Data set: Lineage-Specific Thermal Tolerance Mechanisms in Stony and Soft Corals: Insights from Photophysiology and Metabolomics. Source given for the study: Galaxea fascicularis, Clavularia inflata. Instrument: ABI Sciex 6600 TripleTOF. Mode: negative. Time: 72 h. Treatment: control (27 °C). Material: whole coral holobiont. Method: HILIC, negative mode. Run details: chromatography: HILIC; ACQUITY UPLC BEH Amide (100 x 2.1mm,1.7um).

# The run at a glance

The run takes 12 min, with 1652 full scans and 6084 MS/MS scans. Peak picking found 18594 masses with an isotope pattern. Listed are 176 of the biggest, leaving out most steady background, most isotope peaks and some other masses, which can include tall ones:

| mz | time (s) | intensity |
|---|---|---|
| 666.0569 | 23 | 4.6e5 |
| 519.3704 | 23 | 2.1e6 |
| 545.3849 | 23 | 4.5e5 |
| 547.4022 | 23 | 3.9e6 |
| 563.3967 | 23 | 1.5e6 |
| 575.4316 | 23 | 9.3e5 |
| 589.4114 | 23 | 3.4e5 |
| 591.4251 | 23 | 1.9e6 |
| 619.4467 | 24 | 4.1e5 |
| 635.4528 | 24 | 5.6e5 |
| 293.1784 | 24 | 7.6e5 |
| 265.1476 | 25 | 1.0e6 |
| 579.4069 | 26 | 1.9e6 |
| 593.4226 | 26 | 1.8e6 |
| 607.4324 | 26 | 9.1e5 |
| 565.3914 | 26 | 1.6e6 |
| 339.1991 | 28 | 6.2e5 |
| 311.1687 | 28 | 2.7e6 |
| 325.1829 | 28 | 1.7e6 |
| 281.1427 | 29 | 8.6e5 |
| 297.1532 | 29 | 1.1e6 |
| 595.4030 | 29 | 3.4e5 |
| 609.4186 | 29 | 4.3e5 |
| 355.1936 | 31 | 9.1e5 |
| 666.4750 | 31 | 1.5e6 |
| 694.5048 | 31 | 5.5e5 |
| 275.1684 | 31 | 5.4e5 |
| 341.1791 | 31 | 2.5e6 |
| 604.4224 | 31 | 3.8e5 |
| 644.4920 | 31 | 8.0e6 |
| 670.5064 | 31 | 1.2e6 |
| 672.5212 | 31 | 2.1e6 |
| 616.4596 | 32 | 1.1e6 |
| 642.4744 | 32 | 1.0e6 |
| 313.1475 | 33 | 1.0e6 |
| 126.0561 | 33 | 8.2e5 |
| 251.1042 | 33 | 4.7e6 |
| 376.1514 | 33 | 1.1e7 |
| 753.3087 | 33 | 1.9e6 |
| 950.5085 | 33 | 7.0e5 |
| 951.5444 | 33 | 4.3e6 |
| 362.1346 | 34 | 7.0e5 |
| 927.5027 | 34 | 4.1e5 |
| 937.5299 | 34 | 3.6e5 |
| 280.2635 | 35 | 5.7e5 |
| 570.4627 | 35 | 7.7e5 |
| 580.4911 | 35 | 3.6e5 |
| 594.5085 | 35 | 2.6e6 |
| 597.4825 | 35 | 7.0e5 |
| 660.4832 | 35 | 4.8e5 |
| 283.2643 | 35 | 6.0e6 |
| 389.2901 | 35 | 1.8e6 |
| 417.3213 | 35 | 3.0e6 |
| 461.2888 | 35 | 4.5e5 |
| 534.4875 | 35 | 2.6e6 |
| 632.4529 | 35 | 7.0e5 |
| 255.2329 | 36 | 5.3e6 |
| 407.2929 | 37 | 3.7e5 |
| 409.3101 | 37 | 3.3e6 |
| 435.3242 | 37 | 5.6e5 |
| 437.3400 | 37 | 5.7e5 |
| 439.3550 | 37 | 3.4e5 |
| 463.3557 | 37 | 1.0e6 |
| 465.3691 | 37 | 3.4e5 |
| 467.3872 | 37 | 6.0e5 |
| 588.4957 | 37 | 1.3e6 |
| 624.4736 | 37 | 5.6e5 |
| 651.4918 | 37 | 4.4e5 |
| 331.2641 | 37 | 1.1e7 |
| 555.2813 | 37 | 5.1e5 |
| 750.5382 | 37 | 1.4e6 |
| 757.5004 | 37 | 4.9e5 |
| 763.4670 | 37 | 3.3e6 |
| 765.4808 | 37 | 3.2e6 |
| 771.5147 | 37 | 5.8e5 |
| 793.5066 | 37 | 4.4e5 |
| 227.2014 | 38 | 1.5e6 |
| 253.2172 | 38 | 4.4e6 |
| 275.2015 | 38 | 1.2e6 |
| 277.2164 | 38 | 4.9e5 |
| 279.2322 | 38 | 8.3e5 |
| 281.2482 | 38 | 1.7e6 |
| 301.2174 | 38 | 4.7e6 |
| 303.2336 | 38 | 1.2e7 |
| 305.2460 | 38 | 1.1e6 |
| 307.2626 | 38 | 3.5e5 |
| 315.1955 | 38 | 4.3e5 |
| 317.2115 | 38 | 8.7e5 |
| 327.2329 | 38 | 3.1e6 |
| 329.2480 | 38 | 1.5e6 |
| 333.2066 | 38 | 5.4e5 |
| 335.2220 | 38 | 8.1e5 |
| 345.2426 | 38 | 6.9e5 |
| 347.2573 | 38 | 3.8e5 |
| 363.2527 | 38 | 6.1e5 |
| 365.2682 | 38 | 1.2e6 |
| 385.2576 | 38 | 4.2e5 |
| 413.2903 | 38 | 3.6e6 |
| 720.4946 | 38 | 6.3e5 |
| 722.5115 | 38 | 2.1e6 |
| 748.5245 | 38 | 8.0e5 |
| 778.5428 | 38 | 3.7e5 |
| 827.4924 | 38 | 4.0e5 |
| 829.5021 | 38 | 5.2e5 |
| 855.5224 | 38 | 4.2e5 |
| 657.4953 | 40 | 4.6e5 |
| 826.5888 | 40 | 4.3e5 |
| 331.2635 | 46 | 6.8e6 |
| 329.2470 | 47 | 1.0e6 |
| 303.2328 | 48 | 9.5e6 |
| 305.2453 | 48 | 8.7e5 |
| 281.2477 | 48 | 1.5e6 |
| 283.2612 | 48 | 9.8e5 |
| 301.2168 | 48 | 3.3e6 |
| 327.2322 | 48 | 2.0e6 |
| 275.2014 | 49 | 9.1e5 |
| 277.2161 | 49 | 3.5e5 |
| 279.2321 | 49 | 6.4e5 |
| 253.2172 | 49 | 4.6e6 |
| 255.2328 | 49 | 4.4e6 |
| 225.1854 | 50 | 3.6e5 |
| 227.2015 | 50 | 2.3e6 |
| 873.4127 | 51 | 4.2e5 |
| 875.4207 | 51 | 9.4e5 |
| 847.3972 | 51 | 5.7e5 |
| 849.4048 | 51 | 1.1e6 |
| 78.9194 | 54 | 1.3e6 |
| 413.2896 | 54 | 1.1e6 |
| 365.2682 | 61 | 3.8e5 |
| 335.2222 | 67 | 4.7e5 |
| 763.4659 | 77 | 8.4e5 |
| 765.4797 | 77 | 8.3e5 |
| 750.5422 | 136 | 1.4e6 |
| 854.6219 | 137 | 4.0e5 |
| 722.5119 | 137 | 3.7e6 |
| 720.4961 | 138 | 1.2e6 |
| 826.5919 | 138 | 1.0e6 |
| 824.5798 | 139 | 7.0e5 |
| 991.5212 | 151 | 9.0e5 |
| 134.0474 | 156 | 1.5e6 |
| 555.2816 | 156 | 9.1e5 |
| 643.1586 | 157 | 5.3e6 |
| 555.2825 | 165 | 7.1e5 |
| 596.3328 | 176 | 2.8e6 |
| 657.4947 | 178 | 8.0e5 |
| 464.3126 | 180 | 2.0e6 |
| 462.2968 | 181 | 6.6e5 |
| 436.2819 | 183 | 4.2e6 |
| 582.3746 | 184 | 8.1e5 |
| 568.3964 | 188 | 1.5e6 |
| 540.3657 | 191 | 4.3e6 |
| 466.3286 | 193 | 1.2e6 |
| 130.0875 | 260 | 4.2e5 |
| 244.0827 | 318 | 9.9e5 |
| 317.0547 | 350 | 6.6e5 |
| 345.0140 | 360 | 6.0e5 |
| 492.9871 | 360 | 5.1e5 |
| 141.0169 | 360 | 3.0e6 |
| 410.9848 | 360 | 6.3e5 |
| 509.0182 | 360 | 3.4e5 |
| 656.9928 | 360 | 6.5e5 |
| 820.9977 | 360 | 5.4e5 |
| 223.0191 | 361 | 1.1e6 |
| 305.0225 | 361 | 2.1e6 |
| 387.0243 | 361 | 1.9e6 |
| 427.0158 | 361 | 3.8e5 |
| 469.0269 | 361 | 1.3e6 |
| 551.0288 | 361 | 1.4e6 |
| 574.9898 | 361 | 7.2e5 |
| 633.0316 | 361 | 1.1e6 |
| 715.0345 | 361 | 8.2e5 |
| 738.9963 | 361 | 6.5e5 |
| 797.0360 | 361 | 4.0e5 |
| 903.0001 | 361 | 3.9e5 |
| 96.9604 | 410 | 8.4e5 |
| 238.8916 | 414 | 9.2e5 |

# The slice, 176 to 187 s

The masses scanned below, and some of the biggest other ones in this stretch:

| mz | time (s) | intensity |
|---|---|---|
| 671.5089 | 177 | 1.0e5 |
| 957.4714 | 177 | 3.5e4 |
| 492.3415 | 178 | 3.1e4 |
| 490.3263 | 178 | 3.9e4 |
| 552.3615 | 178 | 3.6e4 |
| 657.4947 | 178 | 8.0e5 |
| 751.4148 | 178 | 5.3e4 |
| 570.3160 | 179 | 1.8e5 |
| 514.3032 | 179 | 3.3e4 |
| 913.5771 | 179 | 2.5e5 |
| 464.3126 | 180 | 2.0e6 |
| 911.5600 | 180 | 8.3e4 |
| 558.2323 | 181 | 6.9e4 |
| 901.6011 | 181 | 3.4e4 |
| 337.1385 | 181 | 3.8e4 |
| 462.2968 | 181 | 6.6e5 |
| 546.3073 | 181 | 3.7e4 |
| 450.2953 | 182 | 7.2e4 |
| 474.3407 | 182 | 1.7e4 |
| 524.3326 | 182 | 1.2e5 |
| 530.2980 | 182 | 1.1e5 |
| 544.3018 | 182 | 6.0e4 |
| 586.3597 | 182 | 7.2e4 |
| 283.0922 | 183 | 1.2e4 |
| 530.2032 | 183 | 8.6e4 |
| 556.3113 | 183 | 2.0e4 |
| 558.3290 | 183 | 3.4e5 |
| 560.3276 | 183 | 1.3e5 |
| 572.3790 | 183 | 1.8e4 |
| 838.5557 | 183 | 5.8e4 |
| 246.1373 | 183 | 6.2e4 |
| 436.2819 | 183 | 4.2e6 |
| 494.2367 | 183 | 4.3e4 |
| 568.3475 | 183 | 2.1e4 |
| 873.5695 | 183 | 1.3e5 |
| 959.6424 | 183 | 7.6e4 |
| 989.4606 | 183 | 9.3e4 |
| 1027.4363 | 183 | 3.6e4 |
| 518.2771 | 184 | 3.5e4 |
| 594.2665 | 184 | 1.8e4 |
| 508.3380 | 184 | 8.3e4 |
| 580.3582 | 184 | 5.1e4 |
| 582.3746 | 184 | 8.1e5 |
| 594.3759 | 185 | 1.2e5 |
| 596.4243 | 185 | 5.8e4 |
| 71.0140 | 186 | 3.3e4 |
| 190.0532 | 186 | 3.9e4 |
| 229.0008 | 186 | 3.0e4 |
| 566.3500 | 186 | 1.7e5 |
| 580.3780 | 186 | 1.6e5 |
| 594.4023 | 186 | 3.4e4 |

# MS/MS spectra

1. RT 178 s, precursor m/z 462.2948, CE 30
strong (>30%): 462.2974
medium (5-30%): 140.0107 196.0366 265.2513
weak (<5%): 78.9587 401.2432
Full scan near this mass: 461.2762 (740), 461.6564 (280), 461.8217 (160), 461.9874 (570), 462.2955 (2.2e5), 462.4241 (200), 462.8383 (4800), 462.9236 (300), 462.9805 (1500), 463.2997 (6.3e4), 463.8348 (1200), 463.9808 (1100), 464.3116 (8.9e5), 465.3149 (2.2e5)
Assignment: Ion formula C23H45NO6P-; adduct and structure open. Estimated probability 0.99. Class: Glycerophospholipids.
Peak assignments: 78.9587 O3P-; 140.0107 C2H7NO4P-; 196.0366 C5H11NO5P-; 401.2432 C21H38O5P- (loss of C2H7NO); 462.2974 C23H45NO6P- (precursor)

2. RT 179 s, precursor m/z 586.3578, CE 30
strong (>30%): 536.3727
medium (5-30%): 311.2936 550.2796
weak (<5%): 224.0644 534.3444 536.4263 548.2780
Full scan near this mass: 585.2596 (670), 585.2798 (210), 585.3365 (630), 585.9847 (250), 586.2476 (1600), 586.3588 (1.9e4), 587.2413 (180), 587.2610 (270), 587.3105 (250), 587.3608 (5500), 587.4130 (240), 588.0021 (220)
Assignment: Best ion formula, uncertain: C28H58ClNO7P-.

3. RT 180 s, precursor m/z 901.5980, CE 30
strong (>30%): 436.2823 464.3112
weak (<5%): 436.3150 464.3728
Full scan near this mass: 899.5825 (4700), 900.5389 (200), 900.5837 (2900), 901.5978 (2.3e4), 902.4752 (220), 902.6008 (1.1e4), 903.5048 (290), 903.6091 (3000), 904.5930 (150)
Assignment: Best ion formula, uncertain: C44H91N2O12P2-. Another ion of the same compound would help confirm this. Estimated probability 0.81.

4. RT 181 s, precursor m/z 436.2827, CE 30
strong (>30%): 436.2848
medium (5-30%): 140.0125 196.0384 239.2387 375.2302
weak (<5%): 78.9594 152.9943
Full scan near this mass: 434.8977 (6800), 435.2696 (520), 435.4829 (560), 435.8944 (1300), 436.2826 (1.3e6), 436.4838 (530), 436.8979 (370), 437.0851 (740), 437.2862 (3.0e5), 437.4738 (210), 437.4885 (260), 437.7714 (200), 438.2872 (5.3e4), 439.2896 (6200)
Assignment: Ion formula C21H43NO6P-; adduct and structure open. Estimated probability 1.00. Class: Glycerophospholipids.
Peak assignments: 78.9594 O3P-; 140.0125 C2H7NO4P-; 196.0384 C5H11NO5P-; 239.2387 C16H31O-; 375.2302 C19H36O5P- (loss of C2H7NO); 436.2848 C21H43NO6P- (precursor)

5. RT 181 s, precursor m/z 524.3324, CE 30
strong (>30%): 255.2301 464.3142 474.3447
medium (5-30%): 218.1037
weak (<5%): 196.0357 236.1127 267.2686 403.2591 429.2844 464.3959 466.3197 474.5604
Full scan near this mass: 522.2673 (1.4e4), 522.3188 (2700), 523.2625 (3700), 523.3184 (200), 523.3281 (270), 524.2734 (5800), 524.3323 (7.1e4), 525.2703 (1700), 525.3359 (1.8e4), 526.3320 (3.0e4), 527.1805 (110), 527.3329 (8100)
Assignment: Ion formula C25H51NO8P-; adduct and structure open. Another ion of the same compound would help confirm this.

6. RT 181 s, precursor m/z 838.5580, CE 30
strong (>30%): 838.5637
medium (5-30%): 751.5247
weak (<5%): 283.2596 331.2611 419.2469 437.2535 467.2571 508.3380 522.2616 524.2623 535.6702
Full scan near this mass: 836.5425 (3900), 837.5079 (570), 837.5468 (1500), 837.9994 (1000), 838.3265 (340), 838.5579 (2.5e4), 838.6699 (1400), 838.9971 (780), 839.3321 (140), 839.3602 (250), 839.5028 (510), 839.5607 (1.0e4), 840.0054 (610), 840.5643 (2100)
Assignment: Lipid PS 40:4 (C46H82NO10P, [M-H]-); chains and positions are not fixed. Estimated probability 0.97.
Peak assignments: 751.5247 C43H76O8P- (loss of C3H5NO2); 838.5637 C46H81NO10P- (precursor)

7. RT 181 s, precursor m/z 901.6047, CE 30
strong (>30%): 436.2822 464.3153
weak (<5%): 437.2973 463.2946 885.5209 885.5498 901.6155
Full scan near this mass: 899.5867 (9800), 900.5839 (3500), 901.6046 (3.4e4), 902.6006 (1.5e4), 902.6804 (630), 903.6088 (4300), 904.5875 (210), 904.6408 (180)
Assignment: Ion formula C44H91N2O12P2-; adduct and structure open. Estimated probability 0.98. Class: Glycerophospholipids. Another ion of the same compound would help confirm this.

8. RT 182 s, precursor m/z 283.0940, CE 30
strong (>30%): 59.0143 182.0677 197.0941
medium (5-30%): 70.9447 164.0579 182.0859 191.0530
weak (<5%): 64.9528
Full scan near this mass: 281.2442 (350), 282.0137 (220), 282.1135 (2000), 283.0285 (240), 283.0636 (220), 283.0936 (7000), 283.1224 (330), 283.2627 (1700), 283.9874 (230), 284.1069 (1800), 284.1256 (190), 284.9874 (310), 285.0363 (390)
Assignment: Best ion formula, uncertain: C12H15N2O6-.

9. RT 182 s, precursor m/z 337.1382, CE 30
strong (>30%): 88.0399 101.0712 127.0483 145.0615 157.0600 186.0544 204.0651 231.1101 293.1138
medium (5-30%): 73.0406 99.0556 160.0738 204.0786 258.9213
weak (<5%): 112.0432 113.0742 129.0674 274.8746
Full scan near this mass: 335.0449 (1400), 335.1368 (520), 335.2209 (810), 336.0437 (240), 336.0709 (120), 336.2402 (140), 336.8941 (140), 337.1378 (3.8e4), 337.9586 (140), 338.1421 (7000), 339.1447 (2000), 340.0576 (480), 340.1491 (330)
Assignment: Likely formula C16H22N2O6 ([M-H]-, ion C16H21N2O6-). Estimated probability 0.97. Class: Carboxylic acids and derivatives.
Peak assignments: 73.0406 C2H5N2O-; 88.0399 C3H6NO2-; 99.0556 C4H7N2O-; 101.0712 C4H9N2O-; 145.0615 C5H9N2O3-; 186.0544 C8H10O5-•; 204.0651 C11H10NO3-; 293.1138 C14H17N2O5- (loss of C2H4O)
Chance of each structure for C16H22N2O6 [M-H]-: CC(NC(=O)C(NC(=O)C(O)Cc1ccccc1)C(C)O)C(=O)O (in silico): 19%; other: 81%

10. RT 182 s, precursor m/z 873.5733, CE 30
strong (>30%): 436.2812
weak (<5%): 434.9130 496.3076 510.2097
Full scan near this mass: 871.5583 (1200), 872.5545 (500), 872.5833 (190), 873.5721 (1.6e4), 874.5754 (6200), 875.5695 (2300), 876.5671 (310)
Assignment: Ion formula C42H87N2O12P2-; adduct and structure open. Estimated probability 0.98. Class: Glycerophospholipids. Another ion of the same compound would help confirm this.
Peak assignments: 436.2812 C21H43NO6P-

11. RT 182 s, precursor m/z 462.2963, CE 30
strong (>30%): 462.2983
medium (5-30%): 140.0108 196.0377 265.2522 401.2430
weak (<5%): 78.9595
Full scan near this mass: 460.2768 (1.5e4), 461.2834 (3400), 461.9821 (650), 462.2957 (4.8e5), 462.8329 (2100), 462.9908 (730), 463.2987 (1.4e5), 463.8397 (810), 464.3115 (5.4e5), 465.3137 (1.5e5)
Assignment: Ion formula C23H45NO6P-; adduct and structure open. Estimated probability 0.99. Class: Glycerophospholipids.
Peak assignments: 78.9595 O3P-; 140.0108 C2H7NO4P-; 196.0377 C5H11NO5P-; 265.2522 C18H33O-; 401.2430 C21H38O5P- (loss of C2H7NO); 462.2983 C23H45NO6P- (precursor)

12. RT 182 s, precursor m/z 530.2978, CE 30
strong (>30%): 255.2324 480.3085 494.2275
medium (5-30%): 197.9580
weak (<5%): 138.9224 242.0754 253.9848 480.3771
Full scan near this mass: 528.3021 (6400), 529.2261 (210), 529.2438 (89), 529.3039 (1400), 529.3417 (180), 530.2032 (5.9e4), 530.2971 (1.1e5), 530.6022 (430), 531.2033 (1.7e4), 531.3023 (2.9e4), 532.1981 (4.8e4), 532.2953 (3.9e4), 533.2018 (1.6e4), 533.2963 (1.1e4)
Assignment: Probably LPC 16:0, C24H50NO7P, as [M+Cl]-. Estimated probability 0.77.
Peak assignments: 255.2324 C16H31O2-

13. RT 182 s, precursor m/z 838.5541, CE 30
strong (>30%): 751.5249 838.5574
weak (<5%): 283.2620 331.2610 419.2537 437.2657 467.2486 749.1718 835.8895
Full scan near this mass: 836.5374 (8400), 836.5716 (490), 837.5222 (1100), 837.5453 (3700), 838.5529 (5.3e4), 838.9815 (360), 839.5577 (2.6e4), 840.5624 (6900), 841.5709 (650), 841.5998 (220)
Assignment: Ion formula C46H81NO10P-; adduct and structure open. Estimated probability 0.99. Class: Glycerophospholipids.
Peak assignments: 419.2537 C21H40O6P-; 437.2657 C21H42O7P-; 751.5249 C43H76O8P- (loss of C3H5NO2); 838.5574 C46H81NO10P- (precursor)

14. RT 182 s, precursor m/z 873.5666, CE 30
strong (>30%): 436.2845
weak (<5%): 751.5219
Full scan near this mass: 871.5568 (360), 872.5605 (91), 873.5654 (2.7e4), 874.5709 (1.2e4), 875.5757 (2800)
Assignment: Probably LPE O-16:1, C21H44NO6P, as [2M-H]-. Another ion of the same compound would help confirm this. Estimated probability 0.85.

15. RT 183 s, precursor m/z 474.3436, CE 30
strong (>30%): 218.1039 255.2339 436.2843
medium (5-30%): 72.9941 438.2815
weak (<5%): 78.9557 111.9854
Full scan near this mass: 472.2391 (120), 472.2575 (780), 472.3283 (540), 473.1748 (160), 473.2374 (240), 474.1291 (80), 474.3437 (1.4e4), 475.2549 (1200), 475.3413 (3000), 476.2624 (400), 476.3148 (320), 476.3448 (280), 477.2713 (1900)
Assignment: Fragments with one fitting formula: 72.9941 C2HO3-. Ranked ion formulas (unconfirmed): C25H48NO7-, score 0.29. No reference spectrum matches.

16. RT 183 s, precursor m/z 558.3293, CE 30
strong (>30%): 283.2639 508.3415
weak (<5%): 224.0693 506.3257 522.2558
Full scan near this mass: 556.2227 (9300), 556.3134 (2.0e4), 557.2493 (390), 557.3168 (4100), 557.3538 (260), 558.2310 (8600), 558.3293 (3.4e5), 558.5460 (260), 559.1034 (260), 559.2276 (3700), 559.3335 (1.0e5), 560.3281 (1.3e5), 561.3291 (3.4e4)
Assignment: Ion formula C26H54ClNO7P-; adduct and structure open.

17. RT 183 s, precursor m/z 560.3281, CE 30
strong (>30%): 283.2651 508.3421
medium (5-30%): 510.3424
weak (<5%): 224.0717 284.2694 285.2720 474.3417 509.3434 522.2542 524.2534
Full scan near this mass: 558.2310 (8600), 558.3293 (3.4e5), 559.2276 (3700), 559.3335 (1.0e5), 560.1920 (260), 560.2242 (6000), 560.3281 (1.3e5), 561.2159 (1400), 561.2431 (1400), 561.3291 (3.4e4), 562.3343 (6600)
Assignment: Ion formula C26H54ClNO7P-; adduct and structure open. The selected precursor is its M+2 isotope peak.

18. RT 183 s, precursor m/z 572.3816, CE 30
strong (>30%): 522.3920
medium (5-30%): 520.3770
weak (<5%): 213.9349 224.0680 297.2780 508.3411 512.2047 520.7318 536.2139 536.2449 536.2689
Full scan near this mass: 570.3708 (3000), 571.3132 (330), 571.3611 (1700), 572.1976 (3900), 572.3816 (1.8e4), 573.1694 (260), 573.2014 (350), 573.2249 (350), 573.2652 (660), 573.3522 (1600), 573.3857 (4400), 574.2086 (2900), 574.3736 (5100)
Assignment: Ranked ion formulas (unconfirmed): C27H60NO7P2-, score 0.47. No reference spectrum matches.

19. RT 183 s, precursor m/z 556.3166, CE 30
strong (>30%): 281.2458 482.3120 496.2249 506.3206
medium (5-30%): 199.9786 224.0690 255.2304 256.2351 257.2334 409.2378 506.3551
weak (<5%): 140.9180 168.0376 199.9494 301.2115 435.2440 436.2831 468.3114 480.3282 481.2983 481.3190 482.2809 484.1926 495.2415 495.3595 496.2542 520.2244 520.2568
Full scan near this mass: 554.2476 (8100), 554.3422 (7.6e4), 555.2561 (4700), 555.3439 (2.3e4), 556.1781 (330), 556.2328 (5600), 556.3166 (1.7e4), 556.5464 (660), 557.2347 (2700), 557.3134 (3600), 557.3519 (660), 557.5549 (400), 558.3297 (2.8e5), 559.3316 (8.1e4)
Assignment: Ion formula C26H52ClNO7P-; adduct and structure open. A better scan would help confirm this.

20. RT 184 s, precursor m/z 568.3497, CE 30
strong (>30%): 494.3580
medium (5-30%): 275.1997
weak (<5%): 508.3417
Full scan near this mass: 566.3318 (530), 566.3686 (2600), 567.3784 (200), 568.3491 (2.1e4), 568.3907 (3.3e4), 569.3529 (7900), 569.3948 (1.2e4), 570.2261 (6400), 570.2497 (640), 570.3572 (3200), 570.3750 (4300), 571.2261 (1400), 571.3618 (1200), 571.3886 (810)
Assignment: Best ion formula, uncertain: C28H56ClNO6P-. Another ion of the same compound would help confirm this. Estimated probability 0.58. The spectrum may be mixed.
Peak assignments: 275.1997 C18H27O2-

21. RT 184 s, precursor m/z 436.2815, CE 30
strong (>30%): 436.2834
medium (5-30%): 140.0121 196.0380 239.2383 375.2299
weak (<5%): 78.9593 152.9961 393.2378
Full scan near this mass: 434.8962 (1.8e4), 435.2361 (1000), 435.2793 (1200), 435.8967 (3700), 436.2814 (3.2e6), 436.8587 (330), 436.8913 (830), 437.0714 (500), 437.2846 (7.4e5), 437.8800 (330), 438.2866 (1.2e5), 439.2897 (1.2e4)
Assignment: Elutes with scan 14, and the two masses fit one molecule, C21H44NO6P, as [2M-H]- there and [M-H]- here. So this ion is probably C21H43NO6P-.
Peak assignments: 78.9593 O3P-; 140.0121 C2H7NO4P-; 196.0380 C5H11NO5P-; 239.2383 C16H31O-; 375.2299 C19H36O5P- (loss of C2H7NO); 436.2834 C21H43NO6P- (precursor)

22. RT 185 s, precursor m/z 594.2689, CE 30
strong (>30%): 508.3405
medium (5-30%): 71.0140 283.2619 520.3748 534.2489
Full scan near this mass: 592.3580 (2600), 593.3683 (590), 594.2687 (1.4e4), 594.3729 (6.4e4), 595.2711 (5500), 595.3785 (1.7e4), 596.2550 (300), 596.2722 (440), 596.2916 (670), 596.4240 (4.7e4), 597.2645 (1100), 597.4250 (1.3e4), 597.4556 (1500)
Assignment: Fragments with one fitting formula: 71.0140 C3H3O2-. No confident formula. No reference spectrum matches. The spectrum may be mixed.

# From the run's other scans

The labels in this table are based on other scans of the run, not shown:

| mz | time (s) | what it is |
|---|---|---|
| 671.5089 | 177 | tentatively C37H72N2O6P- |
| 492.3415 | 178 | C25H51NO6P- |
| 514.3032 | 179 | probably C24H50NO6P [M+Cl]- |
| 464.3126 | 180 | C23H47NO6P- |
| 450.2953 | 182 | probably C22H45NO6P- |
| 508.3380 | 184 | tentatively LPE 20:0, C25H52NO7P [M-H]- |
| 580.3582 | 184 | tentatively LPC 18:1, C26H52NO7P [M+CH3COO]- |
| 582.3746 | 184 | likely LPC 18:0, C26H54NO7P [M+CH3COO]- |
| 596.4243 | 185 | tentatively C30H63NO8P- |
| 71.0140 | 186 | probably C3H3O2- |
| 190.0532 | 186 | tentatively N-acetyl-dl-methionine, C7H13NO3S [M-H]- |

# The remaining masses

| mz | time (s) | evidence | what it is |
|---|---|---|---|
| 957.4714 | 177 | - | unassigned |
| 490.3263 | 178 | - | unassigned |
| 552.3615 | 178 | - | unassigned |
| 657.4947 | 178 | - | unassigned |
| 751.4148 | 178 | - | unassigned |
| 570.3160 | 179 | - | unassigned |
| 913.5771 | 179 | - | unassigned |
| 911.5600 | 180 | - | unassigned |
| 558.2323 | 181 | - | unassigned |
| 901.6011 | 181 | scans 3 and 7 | tentatively C44H91N2O12P2- |
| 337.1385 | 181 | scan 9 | probably C16H22N2O6 [M-H]- |
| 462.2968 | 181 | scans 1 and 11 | C23H45NO6P- |
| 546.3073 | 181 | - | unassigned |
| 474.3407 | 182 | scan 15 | unassigned |
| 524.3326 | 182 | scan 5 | probably C25H51NO8P- |
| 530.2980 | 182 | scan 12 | likely LPC 16:0, C24H50NO7P [M+Cl]- |
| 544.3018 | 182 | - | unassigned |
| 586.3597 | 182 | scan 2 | tentatively C28H58ClNO7P- |
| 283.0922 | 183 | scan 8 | tentatively C12H15N2O6- |
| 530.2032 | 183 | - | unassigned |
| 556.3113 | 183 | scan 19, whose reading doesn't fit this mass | unassigned |
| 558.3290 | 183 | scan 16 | probably C26H54ClNO7P- |
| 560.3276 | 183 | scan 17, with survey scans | probably an isotope peak of 558.3290 |
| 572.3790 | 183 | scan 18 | unassigned |
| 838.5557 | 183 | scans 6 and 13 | PS 40:4, C46H82NO10P [M-H]- |
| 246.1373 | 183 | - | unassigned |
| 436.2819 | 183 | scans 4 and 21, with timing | probably [M-H]- of the molecule that gives 873.5695 (likely LPE O-16:1) |
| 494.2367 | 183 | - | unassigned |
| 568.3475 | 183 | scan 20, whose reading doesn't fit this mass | unassigned |
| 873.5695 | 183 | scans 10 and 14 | likely LPE O-16:1, C21H44NO6P [2M-H]- |
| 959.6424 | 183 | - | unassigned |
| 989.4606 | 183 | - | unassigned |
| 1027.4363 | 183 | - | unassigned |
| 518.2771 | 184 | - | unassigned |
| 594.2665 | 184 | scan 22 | unassigned |
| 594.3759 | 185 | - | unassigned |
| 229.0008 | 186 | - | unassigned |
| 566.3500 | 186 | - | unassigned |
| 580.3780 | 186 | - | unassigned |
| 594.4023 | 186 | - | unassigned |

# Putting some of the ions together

- At 183 s, 2 masses probably come from one molecule, likely LPE O-16:1 (C21H44NO6P): 873.5695 [2M-H]- and 436.2819 [M-H]-.